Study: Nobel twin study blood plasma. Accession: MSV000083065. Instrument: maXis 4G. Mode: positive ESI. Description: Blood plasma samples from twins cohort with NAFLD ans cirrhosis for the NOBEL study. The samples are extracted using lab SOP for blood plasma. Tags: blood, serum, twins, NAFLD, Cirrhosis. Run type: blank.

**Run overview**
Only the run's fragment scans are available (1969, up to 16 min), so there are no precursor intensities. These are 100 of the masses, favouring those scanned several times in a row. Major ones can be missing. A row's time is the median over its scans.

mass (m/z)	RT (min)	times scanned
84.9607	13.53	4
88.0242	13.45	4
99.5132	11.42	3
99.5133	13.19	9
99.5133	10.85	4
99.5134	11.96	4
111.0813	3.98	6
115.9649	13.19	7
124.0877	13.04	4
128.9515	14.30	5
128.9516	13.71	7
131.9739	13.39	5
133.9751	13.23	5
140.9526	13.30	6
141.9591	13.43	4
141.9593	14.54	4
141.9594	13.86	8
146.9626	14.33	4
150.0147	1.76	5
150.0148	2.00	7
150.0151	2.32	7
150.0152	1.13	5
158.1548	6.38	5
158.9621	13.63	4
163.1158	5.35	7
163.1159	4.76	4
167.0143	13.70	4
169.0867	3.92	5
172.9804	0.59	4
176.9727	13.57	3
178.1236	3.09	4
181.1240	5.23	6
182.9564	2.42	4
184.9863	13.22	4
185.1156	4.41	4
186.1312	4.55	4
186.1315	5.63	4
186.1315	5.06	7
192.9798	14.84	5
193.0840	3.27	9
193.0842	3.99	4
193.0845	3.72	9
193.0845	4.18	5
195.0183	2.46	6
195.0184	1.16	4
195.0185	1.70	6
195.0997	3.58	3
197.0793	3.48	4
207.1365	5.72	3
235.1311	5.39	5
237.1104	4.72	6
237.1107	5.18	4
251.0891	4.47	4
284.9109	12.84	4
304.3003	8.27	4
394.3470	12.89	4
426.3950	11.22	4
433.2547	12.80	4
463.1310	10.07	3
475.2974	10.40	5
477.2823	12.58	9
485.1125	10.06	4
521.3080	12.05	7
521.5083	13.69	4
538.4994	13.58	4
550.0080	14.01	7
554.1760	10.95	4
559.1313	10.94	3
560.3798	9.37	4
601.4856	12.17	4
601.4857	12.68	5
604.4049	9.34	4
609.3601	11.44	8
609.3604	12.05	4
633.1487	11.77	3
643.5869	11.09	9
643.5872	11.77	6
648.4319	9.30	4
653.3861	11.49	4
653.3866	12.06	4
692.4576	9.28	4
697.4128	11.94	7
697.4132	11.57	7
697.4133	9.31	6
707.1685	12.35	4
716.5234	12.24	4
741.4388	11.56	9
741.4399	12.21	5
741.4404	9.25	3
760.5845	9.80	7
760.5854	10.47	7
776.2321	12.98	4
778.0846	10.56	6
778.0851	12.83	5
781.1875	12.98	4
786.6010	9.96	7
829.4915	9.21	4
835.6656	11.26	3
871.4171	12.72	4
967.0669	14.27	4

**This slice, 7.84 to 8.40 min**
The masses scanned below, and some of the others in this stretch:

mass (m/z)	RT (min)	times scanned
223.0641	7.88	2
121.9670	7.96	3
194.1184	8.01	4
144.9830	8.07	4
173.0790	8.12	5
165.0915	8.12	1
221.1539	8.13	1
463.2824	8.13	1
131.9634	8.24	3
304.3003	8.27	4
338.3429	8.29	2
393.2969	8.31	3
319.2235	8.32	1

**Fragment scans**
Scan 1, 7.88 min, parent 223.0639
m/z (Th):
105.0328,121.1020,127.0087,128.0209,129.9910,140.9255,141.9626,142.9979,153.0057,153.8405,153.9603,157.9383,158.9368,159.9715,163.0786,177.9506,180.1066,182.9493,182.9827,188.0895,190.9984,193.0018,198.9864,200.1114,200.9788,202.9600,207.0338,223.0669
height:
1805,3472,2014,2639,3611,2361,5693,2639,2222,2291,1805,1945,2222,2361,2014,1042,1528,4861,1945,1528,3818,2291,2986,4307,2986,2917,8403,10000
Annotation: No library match. Formula: undetermined.

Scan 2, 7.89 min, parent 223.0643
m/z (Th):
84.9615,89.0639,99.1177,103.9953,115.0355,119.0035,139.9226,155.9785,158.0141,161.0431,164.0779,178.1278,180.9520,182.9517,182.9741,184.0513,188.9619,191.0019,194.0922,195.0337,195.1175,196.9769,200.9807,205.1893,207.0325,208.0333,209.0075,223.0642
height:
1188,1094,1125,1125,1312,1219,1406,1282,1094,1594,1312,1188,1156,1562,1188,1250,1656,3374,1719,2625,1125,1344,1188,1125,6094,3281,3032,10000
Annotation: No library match. Formula: undetermined. Neutral losses: C2H4 to 195.0337.

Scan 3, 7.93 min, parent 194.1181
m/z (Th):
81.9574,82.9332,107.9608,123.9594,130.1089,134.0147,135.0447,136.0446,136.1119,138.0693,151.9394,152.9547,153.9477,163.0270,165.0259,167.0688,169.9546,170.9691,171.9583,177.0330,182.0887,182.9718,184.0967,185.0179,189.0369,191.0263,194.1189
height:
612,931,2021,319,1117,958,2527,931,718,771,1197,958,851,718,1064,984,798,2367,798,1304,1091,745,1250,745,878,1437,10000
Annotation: Ion formula probably C11H16NO2+. Much of the strong signal is not assigned to this ion.

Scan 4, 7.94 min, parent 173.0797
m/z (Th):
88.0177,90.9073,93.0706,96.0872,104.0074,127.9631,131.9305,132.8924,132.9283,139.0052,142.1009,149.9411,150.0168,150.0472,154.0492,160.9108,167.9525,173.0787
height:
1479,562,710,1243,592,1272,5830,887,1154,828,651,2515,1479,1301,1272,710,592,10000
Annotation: Likely inorganic or metal-containing ion. A better scan would help confirm this.

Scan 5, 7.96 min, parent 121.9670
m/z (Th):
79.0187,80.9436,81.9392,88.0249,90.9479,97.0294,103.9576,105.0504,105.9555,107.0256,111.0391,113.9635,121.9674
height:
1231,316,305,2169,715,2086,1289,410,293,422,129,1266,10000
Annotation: Likely inorganic or metal-containing ion. A better scan would help confirm this.

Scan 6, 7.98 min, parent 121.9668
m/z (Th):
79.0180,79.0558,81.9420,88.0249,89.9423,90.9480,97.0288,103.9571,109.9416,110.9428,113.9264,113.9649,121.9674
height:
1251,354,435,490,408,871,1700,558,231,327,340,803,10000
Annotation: Likely inorganic or metal-containing ion.

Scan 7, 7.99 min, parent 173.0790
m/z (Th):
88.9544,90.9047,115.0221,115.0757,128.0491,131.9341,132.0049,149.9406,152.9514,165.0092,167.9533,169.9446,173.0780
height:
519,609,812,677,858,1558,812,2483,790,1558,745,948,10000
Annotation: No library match. Formula: undetermined.

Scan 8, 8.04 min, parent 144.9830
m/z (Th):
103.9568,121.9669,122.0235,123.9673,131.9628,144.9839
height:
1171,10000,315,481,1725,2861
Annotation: Likely inorganic or metal-containing ion. A better scan would help confirm this.

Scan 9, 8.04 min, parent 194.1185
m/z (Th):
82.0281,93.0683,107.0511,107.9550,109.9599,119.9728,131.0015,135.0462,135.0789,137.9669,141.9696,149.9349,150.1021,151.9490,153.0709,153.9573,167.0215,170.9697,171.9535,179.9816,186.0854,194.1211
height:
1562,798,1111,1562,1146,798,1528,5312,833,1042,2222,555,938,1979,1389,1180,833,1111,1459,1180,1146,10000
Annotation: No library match. Formula: undetermined. Neutral losses: C3H9N to 135.0462.

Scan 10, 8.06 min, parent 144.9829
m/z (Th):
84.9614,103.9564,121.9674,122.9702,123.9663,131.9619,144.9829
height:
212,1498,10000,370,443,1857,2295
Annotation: Likely inorganic or metal-containing ion. A better scan would help confirm this.

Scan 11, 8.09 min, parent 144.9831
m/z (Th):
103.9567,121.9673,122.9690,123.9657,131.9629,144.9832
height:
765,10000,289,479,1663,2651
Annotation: Likely inorganic or metal-containing ion.

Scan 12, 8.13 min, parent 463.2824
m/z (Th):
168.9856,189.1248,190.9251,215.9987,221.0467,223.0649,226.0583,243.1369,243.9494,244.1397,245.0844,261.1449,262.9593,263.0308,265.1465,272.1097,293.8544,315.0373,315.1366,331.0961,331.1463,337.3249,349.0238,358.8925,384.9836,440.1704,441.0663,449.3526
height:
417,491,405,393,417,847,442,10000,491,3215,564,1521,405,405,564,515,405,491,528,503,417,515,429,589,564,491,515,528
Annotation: Ion formula probably C28H40NaO4+.
Annotated peaks: m/z 189.1248 C11H18NaO+ | m/z 243.1369 C16H19O2+ | m/z 261.1449 C14H22NaO3+

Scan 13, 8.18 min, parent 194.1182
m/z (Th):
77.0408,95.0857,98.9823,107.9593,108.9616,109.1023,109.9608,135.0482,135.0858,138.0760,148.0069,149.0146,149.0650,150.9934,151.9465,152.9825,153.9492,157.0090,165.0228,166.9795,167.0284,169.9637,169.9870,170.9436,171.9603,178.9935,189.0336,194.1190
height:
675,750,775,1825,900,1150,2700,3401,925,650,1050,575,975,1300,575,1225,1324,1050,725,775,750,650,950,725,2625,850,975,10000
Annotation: Ion formula probably C11H16NO2+. A better scan would help confirm this. Much of the strong signal is not assigned to this ion.

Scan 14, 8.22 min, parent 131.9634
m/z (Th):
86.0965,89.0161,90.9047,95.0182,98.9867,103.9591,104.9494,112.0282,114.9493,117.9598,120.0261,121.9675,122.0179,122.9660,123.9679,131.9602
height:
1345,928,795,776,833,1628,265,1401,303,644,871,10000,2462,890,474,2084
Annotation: Likely inorganic or metal-containing ion.

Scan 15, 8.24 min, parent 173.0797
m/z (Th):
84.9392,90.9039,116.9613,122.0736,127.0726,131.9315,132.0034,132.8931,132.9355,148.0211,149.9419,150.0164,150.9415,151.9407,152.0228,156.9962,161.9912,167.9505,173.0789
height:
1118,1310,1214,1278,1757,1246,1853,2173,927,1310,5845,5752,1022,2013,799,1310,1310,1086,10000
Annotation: Likely inorganic or metal-containing ion. A better scan would help confirm this.

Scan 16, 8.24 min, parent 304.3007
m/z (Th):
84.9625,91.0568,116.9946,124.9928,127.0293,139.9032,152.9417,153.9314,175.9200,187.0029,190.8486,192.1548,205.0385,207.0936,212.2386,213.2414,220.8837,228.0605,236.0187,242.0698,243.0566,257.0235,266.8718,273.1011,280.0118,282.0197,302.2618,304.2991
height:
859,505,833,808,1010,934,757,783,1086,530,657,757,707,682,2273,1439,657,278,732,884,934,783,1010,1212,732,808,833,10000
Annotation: The ion is C21H38N+. A better scan would help confirm this.

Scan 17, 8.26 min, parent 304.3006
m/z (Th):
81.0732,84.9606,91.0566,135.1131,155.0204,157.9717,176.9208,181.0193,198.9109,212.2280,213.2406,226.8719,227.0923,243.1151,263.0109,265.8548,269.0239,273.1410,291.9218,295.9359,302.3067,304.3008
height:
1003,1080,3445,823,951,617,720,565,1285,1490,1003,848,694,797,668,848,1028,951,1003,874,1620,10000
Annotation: The ion is C21H38N+. A better scan would help confirm this. Much of the strong signal is not assigned to this ion.

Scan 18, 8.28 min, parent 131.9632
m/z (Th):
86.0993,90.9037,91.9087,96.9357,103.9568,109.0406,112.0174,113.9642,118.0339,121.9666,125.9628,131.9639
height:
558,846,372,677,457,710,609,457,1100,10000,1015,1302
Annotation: Likely inorganic or metal-containing ion. A better scan would help confirm this.

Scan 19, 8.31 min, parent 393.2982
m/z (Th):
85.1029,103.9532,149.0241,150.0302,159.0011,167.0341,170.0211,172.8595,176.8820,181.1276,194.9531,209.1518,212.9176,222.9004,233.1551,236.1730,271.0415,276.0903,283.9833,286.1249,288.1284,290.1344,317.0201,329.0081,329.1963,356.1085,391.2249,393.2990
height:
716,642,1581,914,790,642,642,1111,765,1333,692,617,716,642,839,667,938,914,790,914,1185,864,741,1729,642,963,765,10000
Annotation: Ion formula probably C22H42NaO4+. Another ion of the same compound would help confirm this.

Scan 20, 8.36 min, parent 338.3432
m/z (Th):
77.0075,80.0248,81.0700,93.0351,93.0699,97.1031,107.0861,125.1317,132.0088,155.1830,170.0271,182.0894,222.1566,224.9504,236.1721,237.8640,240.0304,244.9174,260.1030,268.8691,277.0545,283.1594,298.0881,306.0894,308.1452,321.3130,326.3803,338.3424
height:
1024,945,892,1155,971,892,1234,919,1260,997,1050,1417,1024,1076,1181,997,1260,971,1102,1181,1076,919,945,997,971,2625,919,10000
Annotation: Ion formula probably C22H44NO+. A better scan would help confirm this.

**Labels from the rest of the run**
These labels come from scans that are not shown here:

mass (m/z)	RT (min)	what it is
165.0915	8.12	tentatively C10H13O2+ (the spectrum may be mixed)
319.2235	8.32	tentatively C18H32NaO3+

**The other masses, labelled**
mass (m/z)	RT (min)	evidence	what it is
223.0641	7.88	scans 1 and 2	unassigned
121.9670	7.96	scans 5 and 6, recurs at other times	probably an inorganic or metal-containing ion (perhaps background, or a peak's tail)
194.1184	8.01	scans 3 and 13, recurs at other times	tentatively C11H16NO2+ (the spectrum may be mixed) (perhaps background, or a peak's tail)
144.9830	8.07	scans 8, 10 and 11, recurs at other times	probably an inorganic or metal-containing ion (perhaps background, or a peak's tail)
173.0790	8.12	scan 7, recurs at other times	unassigned (perhaps background, or a peak's tail)
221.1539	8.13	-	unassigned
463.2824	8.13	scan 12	tentatively C28H40NaO4+
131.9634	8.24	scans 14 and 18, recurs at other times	probably an inorganic or metal-containing ion (perhaps background, or a peak's tail)
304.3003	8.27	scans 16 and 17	probably C21H38N+
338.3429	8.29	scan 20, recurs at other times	tentatively C22H44NO+ (perhaps background, or a peak's tail)
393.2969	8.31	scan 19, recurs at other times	tentatively C22H42NaO4+ (perhaps background, or a peak's tail)